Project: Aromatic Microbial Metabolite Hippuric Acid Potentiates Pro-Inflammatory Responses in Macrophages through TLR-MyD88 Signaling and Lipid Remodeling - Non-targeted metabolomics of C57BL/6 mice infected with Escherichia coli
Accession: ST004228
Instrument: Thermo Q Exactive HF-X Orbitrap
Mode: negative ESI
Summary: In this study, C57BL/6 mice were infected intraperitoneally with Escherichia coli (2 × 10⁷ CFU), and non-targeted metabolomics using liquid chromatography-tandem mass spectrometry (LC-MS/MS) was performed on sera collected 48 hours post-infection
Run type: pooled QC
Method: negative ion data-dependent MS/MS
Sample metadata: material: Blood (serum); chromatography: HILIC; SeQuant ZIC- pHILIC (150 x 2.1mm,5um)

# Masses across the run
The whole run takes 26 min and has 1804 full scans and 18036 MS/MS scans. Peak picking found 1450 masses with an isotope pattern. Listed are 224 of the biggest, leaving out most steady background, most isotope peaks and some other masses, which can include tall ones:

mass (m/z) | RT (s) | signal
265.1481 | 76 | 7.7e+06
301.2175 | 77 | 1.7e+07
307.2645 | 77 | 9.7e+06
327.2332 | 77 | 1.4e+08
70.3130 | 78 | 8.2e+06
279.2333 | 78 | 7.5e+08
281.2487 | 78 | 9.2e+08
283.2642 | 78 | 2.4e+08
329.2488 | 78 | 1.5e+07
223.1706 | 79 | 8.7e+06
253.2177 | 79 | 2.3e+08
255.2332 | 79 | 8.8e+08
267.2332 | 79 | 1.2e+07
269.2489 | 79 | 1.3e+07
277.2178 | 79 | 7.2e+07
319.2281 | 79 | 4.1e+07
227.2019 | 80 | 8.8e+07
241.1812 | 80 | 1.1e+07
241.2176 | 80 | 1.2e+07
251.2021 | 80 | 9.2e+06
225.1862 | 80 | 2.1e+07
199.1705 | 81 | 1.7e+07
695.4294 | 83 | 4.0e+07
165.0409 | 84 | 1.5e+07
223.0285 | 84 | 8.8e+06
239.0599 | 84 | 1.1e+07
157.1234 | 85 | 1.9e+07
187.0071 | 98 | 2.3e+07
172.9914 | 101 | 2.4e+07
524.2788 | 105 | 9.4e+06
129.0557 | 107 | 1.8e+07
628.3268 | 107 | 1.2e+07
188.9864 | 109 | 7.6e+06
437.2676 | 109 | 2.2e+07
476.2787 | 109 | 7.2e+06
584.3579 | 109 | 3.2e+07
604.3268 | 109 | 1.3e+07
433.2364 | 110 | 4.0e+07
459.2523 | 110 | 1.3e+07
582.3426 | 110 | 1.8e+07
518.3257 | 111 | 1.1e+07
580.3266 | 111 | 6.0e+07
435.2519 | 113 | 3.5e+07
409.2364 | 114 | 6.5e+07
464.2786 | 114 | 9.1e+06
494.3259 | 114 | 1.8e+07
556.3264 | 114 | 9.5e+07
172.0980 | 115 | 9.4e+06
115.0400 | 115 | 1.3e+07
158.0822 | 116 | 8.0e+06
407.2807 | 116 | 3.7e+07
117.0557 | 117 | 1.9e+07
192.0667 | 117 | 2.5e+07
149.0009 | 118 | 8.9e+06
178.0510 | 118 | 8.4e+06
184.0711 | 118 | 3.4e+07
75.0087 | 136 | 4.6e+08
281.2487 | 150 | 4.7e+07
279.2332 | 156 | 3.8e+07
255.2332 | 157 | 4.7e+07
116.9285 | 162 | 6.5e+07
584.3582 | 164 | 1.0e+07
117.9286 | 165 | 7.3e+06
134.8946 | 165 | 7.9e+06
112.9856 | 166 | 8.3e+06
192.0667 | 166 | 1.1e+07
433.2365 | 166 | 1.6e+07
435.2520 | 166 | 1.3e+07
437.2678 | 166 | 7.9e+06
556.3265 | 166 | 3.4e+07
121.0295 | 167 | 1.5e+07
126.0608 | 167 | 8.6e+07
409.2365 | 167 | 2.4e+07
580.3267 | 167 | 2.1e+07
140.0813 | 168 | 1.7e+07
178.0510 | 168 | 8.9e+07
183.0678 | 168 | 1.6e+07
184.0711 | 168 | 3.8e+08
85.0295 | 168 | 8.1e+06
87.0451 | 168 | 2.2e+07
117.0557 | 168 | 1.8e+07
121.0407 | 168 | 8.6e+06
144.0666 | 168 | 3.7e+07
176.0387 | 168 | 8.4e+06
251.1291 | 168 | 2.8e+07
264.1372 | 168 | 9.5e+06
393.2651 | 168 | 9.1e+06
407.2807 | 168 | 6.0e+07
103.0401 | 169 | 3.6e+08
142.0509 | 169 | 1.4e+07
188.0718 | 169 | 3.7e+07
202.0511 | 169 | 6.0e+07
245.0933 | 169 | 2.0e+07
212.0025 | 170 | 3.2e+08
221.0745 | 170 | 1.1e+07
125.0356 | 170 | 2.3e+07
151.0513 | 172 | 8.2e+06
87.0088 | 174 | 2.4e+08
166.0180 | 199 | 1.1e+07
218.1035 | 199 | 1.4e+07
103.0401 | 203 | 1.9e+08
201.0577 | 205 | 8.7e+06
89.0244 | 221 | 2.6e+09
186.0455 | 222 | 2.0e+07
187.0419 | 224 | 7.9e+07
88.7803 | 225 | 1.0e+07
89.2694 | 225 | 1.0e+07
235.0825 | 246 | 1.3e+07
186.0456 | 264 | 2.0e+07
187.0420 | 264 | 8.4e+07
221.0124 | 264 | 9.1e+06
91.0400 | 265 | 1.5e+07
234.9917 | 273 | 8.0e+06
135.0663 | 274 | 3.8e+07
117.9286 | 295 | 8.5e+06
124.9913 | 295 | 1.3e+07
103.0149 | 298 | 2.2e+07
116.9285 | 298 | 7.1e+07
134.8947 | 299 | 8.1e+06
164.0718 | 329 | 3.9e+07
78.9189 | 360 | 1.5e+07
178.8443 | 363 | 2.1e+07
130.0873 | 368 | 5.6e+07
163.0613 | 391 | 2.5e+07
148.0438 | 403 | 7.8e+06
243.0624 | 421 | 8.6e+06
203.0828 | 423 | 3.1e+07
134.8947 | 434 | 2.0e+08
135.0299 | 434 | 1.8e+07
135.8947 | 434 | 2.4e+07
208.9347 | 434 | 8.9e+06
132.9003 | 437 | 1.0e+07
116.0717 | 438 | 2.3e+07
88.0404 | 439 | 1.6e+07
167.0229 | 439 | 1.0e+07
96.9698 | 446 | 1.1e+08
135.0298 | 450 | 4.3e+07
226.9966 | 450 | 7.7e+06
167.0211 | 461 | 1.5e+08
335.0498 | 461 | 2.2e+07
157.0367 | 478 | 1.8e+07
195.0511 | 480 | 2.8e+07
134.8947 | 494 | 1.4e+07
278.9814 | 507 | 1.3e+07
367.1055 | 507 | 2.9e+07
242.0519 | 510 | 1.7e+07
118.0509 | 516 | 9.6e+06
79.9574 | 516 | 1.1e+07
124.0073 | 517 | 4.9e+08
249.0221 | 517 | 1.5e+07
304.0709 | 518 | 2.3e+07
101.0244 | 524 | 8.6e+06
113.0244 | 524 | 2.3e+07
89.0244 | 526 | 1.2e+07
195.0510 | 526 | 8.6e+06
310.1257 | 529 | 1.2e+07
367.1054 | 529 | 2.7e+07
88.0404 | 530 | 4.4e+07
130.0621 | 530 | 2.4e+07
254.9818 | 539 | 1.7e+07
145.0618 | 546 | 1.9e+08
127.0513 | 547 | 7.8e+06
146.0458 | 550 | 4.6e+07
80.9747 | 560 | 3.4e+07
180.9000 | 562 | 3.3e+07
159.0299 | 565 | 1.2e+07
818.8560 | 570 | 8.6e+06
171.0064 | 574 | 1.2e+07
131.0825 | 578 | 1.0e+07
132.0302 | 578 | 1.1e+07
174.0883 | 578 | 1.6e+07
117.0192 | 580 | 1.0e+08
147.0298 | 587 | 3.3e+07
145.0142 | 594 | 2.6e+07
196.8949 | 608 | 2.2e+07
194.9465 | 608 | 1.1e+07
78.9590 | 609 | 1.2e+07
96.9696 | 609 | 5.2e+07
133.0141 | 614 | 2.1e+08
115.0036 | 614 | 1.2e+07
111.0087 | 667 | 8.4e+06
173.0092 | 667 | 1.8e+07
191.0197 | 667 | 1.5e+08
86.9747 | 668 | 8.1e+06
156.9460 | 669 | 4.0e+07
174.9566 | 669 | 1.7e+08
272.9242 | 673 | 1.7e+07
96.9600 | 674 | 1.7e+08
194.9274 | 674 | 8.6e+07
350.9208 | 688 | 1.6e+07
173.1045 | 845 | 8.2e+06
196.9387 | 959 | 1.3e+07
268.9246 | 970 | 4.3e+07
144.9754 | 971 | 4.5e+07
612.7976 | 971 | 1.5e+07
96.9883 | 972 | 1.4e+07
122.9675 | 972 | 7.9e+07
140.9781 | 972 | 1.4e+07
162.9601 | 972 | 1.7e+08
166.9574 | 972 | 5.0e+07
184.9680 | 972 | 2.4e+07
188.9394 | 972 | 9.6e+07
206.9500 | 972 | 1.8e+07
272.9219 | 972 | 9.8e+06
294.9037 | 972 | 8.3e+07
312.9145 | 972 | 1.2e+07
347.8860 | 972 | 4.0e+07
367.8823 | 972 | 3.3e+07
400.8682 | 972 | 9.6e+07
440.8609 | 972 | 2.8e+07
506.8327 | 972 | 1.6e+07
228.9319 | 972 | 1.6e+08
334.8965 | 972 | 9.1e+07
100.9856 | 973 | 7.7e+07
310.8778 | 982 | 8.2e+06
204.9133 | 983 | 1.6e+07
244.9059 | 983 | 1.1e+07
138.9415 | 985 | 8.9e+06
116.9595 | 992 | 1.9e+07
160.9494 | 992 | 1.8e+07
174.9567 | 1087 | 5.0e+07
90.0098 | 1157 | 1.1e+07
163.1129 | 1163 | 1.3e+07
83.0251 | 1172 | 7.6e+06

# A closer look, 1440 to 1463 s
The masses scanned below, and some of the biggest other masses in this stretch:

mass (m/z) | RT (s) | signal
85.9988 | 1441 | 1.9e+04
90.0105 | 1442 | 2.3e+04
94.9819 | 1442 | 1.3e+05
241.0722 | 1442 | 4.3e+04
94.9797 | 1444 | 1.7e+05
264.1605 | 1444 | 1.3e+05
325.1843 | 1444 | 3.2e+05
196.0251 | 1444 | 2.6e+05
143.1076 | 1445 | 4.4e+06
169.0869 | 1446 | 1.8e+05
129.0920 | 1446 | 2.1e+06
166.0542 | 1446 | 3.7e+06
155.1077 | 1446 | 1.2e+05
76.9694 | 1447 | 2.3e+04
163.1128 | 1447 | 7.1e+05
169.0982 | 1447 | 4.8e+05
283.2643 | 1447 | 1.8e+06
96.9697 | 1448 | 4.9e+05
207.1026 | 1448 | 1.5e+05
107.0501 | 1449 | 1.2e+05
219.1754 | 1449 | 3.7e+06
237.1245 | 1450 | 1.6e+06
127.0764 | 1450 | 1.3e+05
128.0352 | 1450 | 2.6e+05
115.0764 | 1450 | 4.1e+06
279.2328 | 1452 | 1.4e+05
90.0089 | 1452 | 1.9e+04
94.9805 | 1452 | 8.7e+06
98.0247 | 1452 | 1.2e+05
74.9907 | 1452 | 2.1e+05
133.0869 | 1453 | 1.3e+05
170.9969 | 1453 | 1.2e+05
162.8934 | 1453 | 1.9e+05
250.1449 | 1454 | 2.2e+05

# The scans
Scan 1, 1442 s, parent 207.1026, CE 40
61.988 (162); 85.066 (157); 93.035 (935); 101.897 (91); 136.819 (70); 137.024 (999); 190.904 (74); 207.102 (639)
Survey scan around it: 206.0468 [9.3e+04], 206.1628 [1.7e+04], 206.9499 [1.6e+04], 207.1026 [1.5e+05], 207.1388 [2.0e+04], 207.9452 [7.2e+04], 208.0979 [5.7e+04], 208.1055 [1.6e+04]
Ion formula C12H15O3-; adduct and structure open. (p = 1.00).
Fragment ions:
- 85.066 C5H9O-
- 93.035 C6H5O-
- 137.024 C7H5O3- loss of C5H10
- 207.102 C12H15O3- (precursor)

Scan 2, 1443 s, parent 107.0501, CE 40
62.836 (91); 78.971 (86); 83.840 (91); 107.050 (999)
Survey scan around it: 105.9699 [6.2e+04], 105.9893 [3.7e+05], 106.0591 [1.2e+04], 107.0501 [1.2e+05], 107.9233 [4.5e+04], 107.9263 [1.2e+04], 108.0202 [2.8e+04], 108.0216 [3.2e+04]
Best ion formula, uncertain: C7H7O-. May be an in-source fragment.

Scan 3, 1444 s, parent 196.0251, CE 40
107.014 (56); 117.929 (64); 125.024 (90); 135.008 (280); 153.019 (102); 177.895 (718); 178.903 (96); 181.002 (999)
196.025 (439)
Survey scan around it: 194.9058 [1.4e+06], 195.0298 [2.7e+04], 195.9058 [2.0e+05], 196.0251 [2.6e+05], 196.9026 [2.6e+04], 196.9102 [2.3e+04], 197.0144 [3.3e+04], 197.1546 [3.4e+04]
C8H6NO5-; most likely C8H7NO5 as [M-H]-. No structure assigned. (p = 1.00).
Candidates for C8H7NO5 [M-H]-, with the chance of each:
- 5-Nitrovanillin, COc1cc(C=O)cc([N+](=O)[O-])c1O (0.60)
- (4-hydroxy-3-methoxyphenyl)-nitromethanone, COc1cc(C(=O)[N+](=O)[O-])ccc1O (0.03)
- something else (0.37)
Fragment ions:
- 125.024 C6H5O3- loss of C2HNO2
- 153.019 C7H5O4- loss of HNCO
- 196.025 C8H6NO5- (precursor)

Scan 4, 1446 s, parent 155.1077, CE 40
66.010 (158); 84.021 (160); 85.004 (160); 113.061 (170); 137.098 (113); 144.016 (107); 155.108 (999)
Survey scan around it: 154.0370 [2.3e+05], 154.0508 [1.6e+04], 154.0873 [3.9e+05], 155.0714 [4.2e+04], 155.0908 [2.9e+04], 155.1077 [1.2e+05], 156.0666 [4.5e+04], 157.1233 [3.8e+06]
C9H15O2-; most likely C9H16O2 as [M-H]-. No structure assigned. (p = 0.97).
Fragment ions:
- 113.061 C6H9O2- loss of C3H6
- 137.098 C9H13O- loss of H2O
- 155.108 C9H15O2- (precursor)

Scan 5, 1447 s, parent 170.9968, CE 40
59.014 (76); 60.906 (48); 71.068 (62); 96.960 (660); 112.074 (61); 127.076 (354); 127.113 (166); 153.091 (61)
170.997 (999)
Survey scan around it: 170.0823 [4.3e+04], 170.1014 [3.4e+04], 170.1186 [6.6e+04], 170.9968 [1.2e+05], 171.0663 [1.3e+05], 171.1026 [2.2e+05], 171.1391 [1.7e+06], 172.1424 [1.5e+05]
Ion formula C3H7O6S-; adduct and structure open. (p = 0.91).
Fragment ions:
- 59.014 C2H3O2-
- 96.960 HO4S- loss of C3H6O2
- 170.997 C3H7O6S- (precursor)

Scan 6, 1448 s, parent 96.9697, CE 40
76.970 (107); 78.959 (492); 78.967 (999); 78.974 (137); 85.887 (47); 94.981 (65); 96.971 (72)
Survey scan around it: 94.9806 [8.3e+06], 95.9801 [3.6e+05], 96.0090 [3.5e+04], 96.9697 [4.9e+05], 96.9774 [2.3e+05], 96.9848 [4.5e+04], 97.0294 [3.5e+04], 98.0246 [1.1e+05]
Likely inorganic or metal-containing ion. (p = 0.80)

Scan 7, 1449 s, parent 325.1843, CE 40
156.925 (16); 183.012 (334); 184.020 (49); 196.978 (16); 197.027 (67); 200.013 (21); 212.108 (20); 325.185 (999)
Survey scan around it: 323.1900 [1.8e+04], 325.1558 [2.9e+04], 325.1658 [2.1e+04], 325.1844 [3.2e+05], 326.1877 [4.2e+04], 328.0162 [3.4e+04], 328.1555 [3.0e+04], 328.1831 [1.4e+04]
Tentatively 4-dodecan-6-ylbenzenesulfonic acid, CCCCCCC(CCCCC)c1ccc(S(=O)(=O)O)cc1 or a related isomer (C18H30O3S, [M-H]-). (p = 0.52). Class: Benzene and substituted derivatives.
Fragment ions:
- 183.012 C8H7O3S-
- 184.020 C8H8O3S-•
- 197.027 C9H9O3S-
- 325.185 C18H29O3S- (precursor)

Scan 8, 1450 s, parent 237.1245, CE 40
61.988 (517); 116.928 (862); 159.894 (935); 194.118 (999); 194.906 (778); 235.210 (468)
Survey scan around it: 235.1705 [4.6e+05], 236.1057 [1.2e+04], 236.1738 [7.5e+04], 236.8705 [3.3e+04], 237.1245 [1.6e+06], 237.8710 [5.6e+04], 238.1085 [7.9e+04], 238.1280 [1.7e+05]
Ion formula C12H17N2O3-; adduct and structure open. Much of the strong signal is not assigned to this ion.

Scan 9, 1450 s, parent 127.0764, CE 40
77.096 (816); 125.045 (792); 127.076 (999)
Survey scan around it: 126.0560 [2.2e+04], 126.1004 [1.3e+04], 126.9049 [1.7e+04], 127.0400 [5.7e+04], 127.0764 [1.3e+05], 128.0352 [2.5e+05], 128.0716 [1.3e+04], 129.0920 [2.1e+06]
Best ion formula, uncertain: C7H11O2-. A better scan would help confirm this.

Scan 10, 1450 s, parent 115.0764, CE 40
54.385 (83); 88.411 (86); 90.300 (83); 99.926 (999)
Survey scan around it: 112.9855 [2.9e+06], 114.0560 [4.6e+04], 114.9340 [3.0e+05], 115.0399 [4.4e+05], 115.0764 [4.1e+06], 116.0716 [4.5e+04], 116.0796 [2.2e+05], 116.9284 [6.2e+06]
Ion formula C6H11O2-; adduct and structure open. A better scan would help confirm this. Much of the strong signal is not assigned to this ion.

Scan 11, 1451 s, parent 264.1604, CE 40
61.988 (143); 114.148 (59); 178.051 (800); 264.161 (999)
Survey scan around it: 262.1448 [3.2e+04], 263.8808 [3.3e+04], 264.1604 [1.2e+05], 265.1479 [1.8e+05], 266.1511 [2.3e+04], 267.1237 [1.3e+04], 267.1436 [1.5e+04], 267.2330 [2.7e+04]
Best ion formula, uncertain: C15H22NO3-. (p = 0.87).
Fragment ions:
- 178.051 C9H8NO3- loss of C6H14
- 264.161 C15H22NO3- (precursor)

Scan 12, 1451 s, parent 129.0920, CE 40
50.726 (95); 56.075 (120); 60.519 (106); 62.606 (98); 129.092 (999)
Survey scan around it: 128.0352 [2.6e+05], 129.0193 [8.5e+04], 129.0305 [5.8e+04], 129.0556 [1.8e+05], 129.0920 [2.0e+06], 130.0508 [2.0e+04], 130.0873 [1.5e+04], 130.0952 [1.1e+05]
Best ion formula, uncertain: C7H13O2-. A better scan would help confirm this.

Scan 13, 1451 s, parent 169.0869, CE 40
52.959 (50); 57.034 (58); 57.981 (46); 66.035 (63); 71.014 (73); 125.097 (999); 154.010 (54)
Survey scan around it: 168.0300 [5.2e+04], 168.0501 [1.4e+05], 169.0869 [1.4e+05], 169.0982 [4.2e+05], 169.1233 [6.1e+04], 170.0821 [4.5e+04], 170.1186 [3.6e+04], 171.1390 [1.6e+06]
C9H13O3-; most likely C9H14O3 as [M-H]-. No structure assigned. (p = 0.97).
Candidates for C9H14O3 [M-H]-, with the chance of each:
- CC(=O)C1CC(C(=O)O)C1(C)C (0.09)
- 2,2-dimethyl-4-oxocyclohexane-1-carboxylic acid, CC1(C)CC(=O)CCC1C(=O)O (0.08)
- 3,3-dimethyl-4-oxocyclohexane-1-carboxylic acid, CC1(C)CC(C(=O)O)CCC1=O (0.05)
- 2,2-dimethyl-5-oxocyclohexane-1-carboxylic acid, CC1(C)CCC(=O)CC1C(=O)O (0.04)
- 1-methyl-2-oxabicyclo[2.2.2]octane-3-carboxylic acid, CC12CCC(CC1)C(C(=O)O)O2 (0.03)
- something else (0.71)
Fragment ions:
- 57.034 C3H5O-
- 71.014 C3H3O2- loss of C6H10O
- 125.097 C8H13O- loss of CO2

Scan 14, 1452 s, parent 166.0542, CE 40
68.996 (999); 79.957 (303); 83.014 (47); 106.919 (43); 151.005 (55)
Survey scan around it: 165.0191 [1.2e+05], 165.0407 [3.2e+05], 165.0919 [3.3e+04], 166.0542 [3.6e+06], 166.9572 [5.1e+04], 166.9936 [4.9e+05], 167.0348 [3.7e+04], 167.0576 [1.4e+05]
Best ion formula, uncertain: C5H12NO3S-. A better scan would help confirm this. Much of the strong signal is not assigned to this ion.

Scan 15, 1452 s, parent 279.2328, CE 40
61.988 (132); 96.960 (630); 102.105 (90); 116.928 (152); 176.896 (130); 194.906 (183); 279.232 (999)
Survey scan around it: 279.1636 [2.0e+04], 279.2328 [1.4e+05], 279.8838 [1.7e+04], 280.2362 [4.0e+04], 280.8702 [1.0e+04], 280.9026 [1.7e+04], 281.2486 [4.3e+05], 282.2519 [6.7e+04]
Best ion formula, uncertain: C18H31O2-.

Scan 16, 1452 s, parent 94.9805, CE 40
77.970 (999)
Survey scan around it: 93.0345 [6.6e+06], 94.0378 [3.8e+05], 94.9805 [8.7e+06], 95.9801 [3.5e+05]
Likely inorganic or metal-containing ion. A better scan would help confirm this. (p = 0.77)

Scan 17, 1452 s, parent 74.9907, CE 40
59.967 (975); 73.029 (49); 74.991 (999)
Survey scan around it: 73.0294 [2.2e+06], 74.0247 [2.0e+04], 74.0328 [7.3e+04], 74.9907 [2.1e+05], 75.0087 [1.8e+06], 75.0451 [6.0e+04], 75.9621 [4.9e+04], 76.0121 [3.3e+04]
C2H3OS-; most likely C2H4OS as [M-H]-. No structure assigned. (p = 0.88) The spectrum may be mixed.
Candidates for C2H4OS [M-H]-, with the chance of each:
- Thioacetic acid, CC(=O)S (0.49)
- something else (0.51)

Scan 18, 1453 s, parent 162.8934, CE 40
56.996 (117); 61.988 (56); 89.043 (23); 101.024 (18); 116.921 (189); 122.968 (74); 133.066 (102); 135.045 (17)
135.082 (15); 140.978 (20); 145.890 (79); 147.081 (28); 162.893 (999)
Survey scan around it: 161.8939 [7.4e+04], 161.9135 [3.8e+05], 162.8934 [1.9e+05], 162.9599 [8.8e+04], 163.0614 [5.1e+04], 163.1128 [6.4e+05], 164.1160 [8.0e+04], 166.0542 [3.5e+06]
No formula scored well. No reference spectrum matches. The spectrum may be mixed.

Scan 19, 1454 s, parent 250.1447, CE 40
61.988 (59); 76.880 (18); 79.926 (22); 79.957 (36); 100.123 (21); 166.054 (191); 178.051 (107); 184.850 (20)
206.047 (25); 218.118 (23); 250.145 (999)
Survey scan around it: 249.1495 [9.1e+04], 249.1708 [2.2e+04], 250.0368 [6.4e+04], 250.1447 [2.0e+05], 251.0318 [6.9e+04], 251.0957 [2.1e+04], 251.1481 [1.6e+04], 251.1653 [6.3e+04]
Best ion formula, uncertain: C14H20NO3-. This spectrum alone may not be enough to confirm it.

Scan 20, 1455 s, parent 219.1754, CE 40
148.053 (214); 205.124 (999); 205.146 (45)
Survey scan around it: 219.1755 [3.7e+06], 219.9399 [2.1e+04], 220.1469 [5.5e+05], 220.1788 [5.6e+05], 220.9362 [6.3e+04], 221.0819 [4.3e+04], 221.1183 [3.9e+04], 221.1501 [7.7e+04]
Best ion formula, uncertain: C15H23O-. Much of the strong signal is not assigned to this ion.

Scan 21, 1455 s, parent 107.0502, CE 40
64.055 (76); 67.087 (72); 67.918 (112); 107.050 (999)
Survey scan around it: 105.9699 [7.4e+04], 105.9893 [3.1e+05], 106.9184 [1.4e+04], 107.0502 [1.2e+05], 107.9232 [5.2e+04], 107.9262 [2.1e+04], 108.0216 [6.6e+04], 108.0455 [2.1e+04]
Best ion formula, uncertain: C7H7O-. May be an in-source fragment.

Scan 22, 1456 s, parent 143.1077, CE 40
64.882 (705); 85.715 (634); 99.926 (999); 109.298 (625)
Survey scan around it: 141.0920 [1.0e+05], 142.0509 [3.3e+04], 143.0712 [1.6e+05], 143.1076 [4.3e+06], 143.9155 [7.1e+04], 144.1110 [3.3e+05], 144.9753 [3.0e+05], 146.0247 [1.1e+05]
Best ion formula, uncertain: C8H15O2-. A better scan would help confirm this. Much of the strong signal is not assigned to this ion.

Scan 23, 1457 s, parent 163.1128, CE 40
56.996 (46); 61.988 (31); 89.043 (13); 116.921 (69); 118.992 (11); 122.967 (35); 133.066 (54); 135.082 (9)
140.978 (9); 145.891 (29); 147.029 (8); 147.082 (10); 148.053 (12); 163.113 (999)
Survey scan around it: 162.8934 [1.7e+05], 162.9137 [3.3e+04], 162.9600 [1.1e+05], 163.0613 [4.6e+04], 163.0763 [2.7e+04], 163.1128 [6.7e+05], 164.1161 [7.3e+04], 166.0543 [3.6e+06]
Ion formula C11H15O-; adduct and structure open.

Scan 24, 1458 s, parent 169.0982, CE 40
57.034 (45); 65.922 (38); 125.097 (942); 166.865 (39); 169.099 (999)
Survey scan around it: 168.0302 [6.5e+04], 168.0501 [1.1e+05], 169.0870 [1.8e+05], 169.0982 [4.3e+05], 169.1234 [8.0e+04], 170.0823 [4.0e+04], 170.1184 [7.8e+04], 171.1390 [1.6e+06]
Ion formula C8H13N2O2-; adduct and structure open.

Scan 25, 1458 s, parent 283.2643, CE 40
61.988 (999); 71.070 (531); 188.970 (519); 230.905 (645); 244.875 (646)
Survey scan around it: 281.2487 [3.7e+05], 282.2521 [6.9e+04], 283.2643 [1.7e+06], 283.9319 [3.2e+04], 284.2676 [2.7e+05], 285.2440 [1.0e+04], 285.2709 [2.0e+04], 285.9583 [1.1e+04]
Best ion formula, uncertain: C18H35O2-. Much of the strong signal is not assigned to this ion.

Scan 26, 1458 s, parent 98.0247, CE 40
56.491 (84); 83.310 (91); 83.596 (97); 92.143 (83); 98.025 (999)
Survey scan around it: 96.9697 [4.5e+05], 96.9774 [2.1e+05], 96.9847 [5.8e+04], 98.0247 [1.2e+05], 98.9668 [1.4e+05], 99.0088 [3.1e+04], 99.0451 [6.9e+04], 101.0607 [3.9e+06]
Best ion formula, uncertain: C4H4NO2-. May be an in-source fragment.

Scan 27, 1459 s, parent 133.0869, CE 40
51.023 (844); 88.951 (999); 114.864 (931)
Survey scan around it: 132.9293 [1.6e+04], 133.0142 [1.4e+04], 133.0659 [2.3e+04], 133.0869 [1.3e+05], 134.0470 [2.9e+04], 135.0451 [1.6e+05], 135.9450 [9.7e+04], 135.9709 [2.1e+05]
Best ion formula, uncertain: C6H13O3-.

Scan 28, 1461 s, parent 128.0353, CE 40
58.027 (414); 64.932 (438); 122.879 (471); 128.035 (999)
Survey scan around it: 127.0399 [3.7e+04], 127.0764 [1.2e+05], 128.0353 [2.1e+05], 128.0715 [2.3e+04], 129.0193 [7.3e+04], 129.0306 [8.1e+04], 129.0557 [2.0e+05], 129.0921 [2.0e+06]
Best ion formula, uncertain: C5H6NO3-. Much of the strong signal is not assigned to this ion.

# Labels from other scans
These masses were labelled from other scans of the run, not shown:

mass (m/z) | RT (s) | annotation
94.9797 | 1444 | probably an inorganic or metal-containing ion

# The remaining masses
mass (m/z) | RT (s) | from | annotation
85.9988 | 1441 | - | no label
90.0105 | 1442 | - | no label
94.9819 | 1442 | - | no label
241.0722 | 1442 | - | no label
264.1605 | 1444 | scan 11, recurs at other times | tentatively C15H22NO3- (perhaps background, or a peak's tail)
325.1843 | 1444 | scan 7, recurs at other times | tentatively 4-dodecan-6-ylbenzenesulfonic acid or an isomer, C18H30O3S [M-H]-, usually a lab contaminant (perhaps background, or a peak's tail)
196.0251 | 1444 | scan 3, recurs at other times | probably C8H7NO5 [M-H]- (perhaps background, or a peak's tail)
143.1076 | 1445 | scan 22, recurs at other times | tentatively C8H15O2- (the spectrum may be mixed) (perhaps background, or a peak's tail)
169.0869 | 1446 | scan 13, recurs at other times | probably C9H14O3 [M-H]- (perhaps background, or a peak's tail)
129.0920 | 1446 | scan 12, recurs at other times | tentatively C7H13O2- (perhaps background, or a peak's tail)
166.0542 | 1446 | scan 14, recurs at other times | tentatively C5H12NO3S- (the spectrum may be mixed) (perhaps background, or a peak's tail)
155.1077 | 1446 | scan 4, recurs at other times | probably C9H16O2 [M-H]- (perhaps background, or a peak's tail)
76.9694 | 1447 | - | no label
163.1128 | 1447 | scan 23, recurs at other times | probably C11H15O- (perhaps background, or a peak's tail)
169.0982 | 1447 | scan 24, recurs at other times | probably C8H13N2O2- (perhaps background, or a peak's tail)
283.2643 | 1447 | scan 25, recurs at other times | tentatively C18H35O2- (the spectrum may be mixed) (perhaps background, or a peak's tail)
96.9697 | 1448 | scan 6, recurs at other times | probably an inorganic or metal-containing ion (perhaps background, or a peak's tail)
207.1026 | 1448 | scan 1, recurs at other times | C12H15O3- (perhaps background, or a peak's tail)
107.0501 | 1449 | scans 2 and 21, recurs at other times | tentatively C7H7O- (perhaps background, or a peak's tail)
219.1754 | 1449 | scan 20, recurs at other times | tentatively C15H23O- (the spectrum may be mixed) (perhaps background, or a peak's tail)
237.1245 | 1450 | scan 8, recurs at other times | probably C12H17N2O3- (the spectrum may be mixed) (perhaps background, or a peak's tail)
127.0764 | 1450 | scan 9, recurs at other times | tentatively C7H11O2- (perhaps background, or a peak's tail)
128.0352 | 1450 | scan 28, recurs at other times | tentatively C5H6NO3- (the spectrum may be mixed) (perhaps background, or a peak's tail)
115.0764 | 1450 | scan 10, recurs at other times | probably C6H11O2- (the spectrum may be mixed) (perhaps background, or a peak's tail)
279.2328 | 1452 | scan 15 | tentatively C18H31O2-
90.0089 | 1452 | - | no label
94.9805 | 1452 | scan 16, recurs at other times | probably an inorganic or metal-containing ion (perhaps background, or a peak's tail)
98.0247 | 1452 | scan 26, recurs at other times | tentatively C4H4NO2- (perhaps background, or a peak's tail)
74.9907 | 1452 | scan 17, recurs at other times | probably C2H4OS [M-H]- (the spectrum may be mixed) (perhaps background, or a peak's tail)
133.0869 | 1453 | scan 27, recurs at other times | tentatively C6H13O3- (perhaps background, or a peak's tail)
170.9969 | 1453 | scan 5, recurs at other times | C3H7O6S- (perhaps background, or a peak's tail)
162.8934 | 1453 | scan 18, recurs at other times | no label (perhaps background, or a peak's tail)
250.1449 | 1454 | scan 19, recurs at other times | tentatively C14H20NO3- (perhaps background, or a peak's tail)